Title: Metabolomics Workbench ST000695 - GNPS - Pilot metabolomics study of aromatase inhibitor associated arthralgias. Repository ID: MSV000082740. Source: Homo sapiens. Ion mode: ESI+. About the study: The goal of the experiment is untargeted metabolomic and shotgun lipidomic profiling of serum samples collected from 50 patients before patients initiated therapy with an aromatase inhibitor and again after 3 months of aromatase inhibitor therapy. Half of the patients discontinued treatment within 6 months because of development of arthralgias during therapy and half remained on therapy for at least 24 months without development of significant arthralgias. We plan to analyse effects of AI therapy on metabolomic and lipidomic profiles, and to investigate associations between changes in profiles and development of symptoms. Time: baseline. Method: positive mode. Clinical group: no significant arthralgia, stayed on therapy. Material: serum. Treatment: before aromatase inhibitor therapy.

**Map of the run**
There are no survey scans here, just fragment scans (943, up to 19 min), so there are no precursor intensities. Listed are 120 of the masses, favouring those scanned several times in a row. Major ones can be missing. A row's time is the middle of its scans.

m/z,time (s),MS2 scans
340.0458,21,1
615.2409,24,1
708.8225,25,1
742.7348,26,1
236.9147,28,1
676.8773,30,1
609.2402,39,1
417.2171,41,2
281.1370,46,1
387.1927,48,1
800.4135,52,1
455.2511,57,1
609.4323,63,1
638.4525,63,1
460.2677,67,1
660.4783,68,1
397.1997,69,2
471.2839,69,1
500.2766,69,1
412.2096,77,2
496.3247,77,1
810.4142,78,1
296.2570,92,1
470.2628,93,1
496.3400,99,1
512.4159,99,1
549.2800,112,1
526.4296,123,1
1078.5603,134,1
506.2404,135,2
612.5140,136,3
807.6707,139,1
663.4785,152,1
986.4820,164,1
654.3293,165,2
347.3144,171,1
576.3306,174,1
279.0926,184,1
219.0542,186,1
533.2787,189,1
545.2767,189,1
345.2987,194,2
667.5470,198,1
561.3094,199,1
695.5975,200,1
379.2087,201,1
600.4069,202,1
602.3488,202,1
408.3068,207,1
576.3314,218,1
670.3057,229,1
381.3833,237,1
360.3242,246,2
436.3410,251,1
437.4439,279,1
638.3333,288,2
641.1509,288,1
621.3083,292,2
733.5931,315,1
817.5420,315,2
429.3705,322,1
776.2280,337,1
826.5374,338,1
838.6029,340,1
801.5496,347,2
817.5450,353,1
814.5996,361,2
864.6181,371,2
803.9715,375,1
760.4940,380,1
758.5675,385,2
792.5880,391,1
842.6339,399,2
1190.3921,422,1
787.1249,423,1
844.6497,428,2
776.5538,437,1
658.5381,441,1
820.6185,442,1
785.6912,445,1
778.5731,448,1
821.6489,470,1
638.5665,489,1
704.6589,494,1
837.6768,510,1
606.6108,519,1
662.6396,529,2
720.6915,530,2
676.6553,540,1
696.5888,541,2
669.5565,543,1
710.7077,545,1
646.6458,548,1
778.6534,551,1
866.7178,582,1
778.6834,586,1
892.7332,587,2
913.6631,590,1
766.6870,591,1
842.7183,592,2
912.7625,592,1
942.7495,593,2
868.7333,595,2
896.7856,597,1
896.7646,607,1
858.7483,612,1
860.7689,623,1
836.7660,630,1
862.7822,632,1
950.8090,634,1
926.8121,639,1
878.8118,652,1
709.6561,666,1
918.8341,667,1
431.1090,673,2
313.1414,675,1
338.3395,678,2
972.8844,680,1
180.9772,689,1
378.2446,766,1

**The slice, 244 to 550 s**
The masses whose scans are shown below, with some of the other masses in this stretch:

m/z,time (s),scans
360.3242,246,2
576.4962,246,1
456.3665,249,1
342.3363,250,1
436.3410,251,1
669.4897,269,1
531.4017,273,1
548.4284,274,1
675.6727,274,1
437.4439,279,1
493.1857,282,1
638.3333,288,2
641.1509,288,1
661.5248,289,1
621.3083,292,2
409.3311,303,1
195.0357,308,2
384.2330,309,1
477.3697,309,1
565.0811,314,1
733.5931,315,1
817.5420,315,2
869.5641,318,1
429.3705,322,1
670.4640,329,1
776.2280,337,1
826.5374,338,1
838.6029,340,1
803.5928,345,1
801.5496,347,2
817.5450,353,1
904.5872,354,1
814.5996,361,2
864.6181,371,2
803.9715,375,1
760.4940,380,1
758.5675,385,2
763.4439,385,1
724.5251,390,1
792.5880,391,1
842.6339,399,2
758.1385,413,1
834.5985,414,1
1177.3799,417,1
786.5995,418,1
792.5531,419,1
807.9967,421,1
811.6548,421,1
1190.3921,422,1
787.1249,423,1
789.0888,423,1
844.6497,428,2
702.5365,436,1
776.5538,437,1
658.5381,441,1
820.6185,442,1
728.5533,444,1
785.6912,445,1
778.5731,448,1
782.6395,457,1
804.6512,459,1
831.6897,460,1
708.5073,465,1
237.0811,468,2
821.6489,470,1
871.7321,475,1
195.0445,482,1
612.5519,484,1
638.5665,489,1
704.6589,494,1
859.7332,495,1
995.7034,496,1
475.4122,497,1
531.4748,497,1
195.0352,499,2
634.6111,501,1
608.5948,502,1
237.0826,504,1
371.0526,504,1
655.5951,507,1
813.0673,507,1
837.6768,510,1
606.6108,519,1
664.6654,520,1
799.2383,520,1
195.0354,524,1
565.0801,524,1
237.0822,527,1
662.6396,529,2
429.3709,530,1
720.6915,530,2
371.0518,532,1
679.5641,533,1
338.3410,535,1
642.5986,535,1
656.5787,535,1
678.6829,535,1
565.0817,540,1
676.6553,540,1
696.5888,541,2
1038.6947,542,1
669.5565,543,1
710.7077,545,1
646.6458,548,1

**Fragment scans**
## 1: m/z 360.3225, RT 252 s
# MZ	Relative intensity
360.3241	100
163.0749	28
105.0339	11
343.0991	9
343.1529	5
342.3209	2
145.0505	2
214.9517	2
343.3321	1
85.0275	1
Tentative composition C24H42NO+. A better scan would help confirm this.

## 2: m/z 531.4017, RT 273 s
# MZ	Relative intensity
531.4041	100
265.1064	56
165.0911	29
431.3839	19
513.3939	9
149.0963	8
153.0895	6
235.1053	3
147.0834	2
Peaks explained: 513.3939 C33H53O4+, 265.1064 C14H17O5+, 165.0911 C10H13O2+. Tentatively vitamin e succinate, Cc1c(C)c2c(c(C)c1OC(=O)CCC(=O)O)CCC(C)(CCCC(C)CCCC(C)CCCC(C)C)O2 or a related isomer (C33H54O5, [M+H]+). (p = 0.61)

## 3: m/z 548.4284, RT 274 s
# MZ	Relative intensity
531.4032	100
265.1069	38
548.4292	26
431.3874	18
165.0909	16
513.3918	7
Appears at about the same time as scan 2, and together they fit one molecule, C33H54O5, as [M+H]+ there and [M+NH4]+ here. [M+NH4]+ of C33H54O5: vitamin e succinate, Cc1c(C)c2c(c(C)c1OC(=O)CCC(=O)O)CCC(C)(CCCC(C)CCCC(C)CCCC(C)C)O2, or an isomer much like it. (p = 0.91) Class: Prenol lipids.

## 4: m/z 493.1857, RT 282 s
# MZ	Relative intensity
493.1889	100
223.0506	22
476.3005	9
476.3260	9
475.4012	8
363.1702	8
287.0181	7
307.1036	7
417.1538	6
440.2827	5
Unknown.

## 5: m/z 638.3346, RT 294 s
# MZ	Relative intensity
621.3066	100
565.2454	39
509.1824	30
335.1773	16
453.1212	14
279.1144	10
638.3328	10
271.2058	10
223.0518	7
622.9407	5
Tentative composition C33H54NO7P2+.

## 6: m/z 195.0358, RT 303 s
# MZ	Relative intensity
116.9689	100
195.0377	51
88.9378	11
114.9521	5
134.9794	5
Likely inorganic or metal-containing ion. (p = 0.80)

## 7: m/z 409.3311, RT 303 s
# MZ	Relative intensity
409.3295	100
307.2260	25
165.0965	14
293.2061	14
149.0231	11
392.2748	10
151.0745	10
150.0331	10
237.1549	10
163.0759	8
No annotation.

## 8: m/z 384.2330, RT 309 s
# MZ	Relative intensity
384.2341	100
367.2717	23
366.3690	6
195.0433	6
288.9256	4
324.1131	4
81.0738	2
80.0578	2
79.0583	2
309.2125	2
The ion is C18H35NNaO6+. Another ion of the same compound would help confirm this.

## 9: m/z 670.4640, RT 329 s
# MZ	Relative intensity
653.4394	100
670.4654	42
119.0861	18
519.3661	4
Ion C40H64NO7+, likely [M+NH4]+ of C40H60O7; structure open. (p = 0.79)

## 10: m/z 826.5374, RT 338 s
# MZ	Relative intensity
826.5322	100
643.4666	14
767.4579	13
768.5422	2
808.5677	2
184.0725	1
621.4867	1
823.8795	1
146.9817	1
Ion C46H78NNaO8P+, likely [M+Na]+ of C46H78NO8P; structure open.

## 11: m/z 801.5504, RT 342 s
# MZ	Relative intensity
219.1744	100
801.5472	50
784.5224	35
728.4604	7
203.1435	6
[M+NH4]+ of C48H69N3O6; best candidate, uncertain: Irganox 3114, CC(C)(C)c1cc(Cn2c(=O)n(Cc3cc(C(C)(C)C)c(O)c(C(C)(C)C)c3)c(=O)n(Cc3cc(C(C)(C)C)c(O)c(C(C)(C)C)c3)c2=O)cc(C(C)(C)C)c1O. (p = 0.66). Class: Benzene and substituted derivatives.
Candidates for C48H69N3O6 [M+NH4]+, with the chance of each: Irganox 3114, CC(C)(C)c1cc(Cn2c(=O)n(Cc3cc(C(C)(C)C)c(O)c(C(C)(C)C)c3)c(=O)n(Cc3cc(C(C)(C)C)c(O)c(C(C)(C)C)c3)c2=O)cc(C(C)(C)C)c1O (0.66); other (0.34)

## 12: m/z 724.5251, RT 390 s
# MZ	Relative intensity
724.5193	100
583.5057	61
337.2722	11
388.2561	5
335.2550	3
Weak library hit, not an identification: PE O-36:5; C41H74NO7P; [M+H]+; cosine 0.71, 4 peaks.

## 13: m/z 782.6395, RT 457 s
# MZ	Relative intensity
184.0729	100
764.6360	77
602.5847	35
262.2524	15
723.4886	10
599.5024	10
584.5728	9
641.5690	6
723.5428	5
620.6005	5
Precursor loses H2O to 764.6360, C6H12O6 to 602.5847.

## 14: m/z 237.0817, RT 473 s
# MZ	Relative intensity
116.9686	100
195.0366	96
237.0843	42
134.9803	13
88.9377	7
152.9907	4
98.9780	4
Likely inorganic or metal-containing ion. (p = 0.93)

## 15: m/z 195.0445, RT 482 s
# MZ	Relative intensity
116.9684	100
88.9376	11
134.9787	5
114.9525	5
Likely inorganic or metal-containing ion. (p = 0.80)

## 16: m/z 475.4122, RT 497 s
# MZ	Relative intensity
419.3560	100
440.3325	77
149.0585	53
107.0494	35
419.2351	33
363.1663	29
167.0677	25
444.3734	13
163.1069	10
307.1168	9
Ion C31H55O3+, likely [M+H]+ of C31H54O3; structure open.

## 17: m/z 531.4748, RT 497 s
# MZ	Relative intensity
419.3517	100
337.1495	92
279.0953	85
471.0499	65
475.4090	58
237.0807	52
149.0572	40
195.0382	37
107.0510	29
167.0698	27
Tentative composition C35H63O3+. A better scan would help confirm this.

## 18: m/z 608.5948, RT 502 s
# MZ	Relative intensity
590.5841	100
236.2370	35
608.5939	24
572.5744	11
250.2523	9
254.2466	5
Peaks explained: 590.5841 C39H76NO2+, 572.5744 C39H74NO+, 250.2523 C17H32N+, 236.2370 C16H30N+. Tentatively the lipid Cer 39:1;O2 (C39H77NO3, [M+H]+). (p = 0.62)

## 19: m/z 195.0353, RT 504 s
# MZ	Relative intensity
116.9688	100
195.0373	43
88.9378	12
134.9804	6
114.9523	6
Likely inorganic or metal-containing ion. (p = 0.80)

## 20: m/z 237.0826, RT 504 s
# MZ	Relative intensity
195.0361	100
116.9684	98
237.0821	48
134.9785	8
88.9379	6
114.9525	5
Likely inorganic or metal-containing ion. (p = 0.93)

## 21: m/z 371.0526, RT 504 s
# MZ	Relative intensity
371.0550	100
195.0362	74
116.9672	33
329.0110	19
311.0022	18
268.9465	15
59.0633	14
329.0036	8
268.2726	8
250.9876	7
Likely metal adduct ion. (p = 0.78)

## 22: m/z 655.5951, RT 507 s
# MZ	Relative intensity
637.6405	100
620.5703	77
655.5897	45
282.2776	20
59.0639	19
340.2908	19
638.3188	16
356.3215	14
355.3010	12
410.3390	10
The ion is C39H79N2O5+. Another ion of the same compound would help confirm this.

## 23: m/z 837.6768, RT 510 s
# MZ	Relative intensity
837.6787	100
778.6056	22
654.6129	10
Probably SM 42:1;O2, C47H95N2O6P, as [M+Na]+. (p = 0.86)

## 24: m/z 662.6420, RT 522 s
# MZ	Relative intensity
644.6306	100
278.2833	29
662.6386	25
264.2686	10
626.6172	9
Tentatively the lipid Cer 43:2;O2 (C43H83NO3, [M+H]+). (p = 0.59)

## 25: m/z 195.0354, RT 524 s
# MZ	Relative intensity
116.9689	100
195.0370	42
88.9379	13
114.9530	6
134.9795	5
Likely inorganic or metal-containing ion. (p = 0.80)

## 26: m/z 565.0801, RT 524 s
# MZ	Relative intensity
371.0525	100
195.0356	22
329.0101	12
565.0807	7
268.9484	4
Candidate ion formulas, none certain: C16H27N2O16P2+ 0.28.

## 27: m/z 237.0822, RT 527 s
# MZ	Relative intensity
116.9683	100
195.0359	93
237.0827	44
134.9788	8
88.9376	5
Likely inorganic or metal-containing ion. (p = 0.93)

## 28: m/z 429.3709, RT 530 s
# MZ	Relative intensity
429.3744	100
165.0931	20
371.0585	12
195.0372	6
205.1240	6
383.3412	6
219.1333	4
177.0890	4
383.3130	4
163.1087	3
Tentative composition C29H49O2+.

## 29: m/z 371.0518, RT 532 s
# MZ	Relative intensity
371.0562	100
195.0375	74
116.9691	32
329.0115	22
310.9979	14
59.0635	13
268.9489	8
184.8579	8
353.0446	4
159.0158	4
Likely metal adduct ion. (p = 0.78)

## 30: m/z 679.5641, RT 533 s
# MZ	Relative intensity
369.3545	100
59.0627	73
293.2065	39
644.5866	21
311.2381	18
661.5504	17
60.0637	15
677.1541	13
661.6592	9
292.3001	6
The ion is C45H75O4+. Another ion of the same compound would help confirm this.

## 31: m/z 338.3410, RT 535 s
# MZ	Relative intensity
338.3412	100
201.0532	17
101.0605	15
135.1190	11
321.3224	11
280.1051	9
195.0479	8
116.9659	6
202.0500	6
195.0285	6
The ion is C22H44NO+. A better scan would help confirm this.

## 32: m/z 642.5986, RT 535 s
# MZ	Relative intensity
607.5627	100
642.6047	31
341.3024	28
The ion is C39H80NO5+. A better scan would help confirm this.

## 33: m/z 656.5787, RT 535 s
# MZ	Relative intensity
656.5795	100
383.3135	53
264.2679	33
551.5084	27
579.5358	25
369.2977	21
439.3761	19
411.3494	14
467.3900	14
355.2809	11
The ion is C39H78NO6+.

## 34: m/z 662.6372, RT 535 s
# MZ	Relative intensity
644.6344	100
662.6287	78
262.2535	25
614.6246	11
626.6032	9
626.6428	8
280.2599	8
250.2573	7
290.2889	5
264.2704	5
Candidate ion formulas, none certain: C43H84NO3+ 0.28. Precursor loses H2O to 644.6344.

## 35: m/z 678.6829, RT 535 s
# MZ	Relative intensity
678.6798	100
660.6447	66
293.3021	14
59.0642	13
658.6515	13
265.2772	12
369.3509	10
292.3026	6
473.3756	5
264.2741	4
Likely inorganic or metal-containing ion. A better scan would help confirm this. (p = 0.78)

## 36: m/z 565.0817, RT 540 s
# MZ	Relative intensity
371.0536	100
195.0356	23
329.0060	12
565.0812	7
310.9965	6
Candidate ion formulas, none certain: C27H22N2O8PS+ 0.10.

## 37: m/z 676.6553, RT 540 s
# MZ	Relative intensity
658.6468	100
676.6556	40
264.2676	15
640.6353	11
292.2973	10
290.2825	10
Tentatively the lipid Cer 44:2;O2 (C44H85NO3, [M+H]+). (p = 0.99)

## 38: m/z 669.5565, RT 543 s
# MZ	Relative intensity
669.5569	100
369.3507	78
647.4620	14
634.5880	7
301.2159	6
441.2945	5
Ion C47H73O2+, likely [M+H]+ of C47H72O2; structure open. A better scan would help confirm this. (p = 0.72).
Candidates for C47H72O2 [M+H]+, with the chance of each: CC(C=CC1=C(C)CCCC1(C)C)=CC=CC(C)=CC(=O)OC1CCC2(C)C(=CCC3C2CCC2(C)C(C(C)CCCC(C)C)CCC32)C1 (0.18); CC(C=CC1=C(C)CCCC1(C)C)=CC=CC(C)=CC(=O)OC1CCC2(C)C(=CCC3C4CC(C(C)CCCC(C)C)CC4(C)CCC32)C1 (0.08); other (0.74)

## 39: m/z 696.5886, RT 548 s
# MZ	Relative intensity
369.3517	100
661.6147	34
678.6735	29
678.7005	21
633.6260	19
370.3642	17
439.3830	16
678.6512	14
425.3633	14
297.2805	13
Fragment formulas: 425.3633 C26H49O4+, 369.3517 C27H45+, 297.2805 C19H37O2+. Ion C45H78NO4+, likely [M+NH4]+ of C45H74O4; structure open. (p = 0.77)

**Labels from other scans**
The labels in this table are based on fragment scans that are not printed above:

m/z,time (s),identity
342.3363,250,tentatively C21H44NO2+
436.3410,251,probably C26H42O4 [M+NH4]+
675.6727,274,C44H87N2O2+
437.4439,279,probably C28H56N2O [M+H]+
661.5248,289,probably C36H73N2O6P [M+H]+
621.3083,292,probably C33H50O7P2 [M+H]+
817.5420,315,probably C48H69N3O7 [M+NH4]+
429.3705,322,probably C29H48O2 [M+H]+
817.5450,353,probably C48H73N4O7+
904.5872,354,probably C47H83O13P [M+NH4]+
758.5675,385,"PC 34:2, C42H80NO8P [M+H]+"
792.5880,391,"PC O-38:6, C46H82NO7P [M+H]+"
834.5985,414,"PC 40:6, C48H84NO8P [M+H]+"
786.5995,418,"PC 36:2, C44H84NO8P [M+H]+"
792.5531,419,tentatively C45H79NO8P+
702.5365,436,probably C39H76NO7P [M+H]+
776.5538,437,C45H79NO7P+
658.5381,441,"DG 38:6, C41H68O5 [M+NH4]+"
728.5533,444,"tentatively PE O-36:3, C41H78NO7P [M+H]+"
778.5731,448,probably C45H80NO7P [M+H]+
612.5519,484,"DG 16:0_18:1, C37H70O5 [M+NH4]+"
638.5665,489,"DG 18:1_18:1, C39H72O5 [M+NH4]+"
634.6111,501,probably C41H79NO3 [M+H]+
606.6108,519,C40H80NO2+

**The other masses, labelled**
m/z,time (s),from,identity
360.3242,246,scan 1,tentatively C24H42NO+
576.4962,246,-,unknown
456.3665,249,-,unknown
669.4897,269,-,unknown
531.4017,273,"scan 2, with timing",probably [M+H]+ of the molecule that gives 548.4284 (vitamin e succinate or an isomer)
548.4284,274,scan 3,"vitamin e succinate or an isomer, C33H54O5 [M+NH4]+"
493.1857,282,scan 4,unknown
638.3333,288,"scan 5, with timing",probably [M+NH4]+ of the molecule that gives 621.3083 (C33H50O7P2)
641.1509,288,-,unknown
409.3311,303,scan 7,unknown
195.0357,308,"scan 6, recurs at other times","probably an inorganic or metal-containing ion (perhaps background, or a peak's tail)"
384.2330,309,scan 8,probably C18H35NNaO6+
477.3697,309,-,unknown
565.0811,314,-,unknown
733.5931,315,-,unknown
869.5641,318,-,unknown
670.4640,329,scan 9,probably C40H60O7 [M+NH4]+
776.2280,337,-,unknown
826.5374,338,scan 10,probably C46H78NO8P [M+Na]+
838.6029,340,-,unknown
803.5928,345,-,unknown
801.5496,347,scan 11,"tentatively Irganox 3114, C48H69N3O6 [M+NH4]+, usually a lab contaminant"
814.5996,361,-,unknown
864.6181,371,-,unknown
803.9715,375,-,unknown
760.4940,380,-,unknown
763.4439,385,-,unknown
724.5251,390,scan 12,unknown
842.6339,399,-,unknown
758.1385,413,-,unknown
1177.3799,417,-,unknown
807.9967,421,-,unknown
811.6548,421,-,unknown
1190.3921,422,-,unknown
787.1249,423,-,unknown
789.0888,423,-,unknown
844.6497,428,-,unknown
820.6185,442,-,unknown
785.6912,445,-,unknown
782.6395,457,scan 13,unknown
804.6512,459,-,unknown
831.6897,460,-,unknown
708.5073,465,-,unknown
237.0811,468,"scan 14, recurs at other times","probably an inorganic or metal-containing ion (perhaps background, or a peak's tail)"
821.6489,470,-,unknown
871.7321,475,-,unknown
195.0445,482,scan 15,probably an inorganic or metal-containing ion
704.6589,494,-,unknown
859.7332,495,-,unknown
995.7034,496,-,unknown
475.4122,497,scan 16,probably C31H54O3 [M+H]+
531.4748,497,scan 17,tentatively C35H63O3+
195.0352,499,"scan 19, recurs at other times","probably an inorganic or metal-containing ion (perhaps background, or a peak's tail)"
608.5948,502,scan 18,"tentatively Cer 39:1;O2, C39H77NO3 [M+H]+"
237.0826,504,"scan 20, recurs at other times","probably an inorganic or metal-containing ion (perhaps background, or a peak's tail)"
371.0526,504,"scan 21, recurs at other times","probably a metal adduct ion (perhaps background, or a peak's tail)"
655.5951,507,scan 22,probably C39H79N2O5+
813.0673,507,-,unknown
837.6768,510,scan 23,"likely SM 42:1;O2, C47H95N2O6P [M+Na]+"
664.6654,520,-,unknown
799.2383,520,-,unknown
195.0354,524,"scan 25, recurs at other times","probably an inorganic or metal-containing ion (perhaps background, or a peak's tail)"
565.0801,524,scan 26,unknown
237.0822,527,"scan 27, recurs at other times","probably an inorganic or metal-containing ion (perhaps background, or a peak's tail)"
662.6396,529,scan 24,"tentatively Cer 43:2;O2, C43H83NO3 [M+H]+"
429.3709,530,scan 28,tentatively C29H49O2+
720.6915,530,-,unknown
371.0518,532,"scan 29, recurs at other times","probably a metal adduct ion (perhaps background, or a peak's tail)"
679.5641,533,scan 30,probably C45H75O4+
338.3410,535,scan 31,probably C22H44NO+
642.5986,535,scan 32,probably C39H80NO5+
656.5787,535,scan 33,probably C39H78NO6+
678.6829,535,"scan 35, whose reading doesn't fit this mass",unknown
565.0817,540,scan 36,unknown
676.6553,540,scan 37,"tentatively Cer 44:2;O2, C44H85NO3 [M+H]+"
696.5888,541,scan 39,probably C45H74O4 [M+NH4]+
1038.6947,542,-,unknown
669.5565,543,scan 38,probably C47H72O2 [M+H]+
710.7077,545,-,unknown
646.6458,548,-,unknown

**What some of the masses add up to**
- At 274 s, 2 masses probably come from one molecule, vitamin e succinate or an isomer (C33H54O5): 548.4284 [M+NH4]+ and 531.4017 [M+H]+.
- At 292 s, 2 masses probably come from one molecule, C33H50O7P2: 621.3083 [M+H]+ and 638.3333 [M+NH4]+.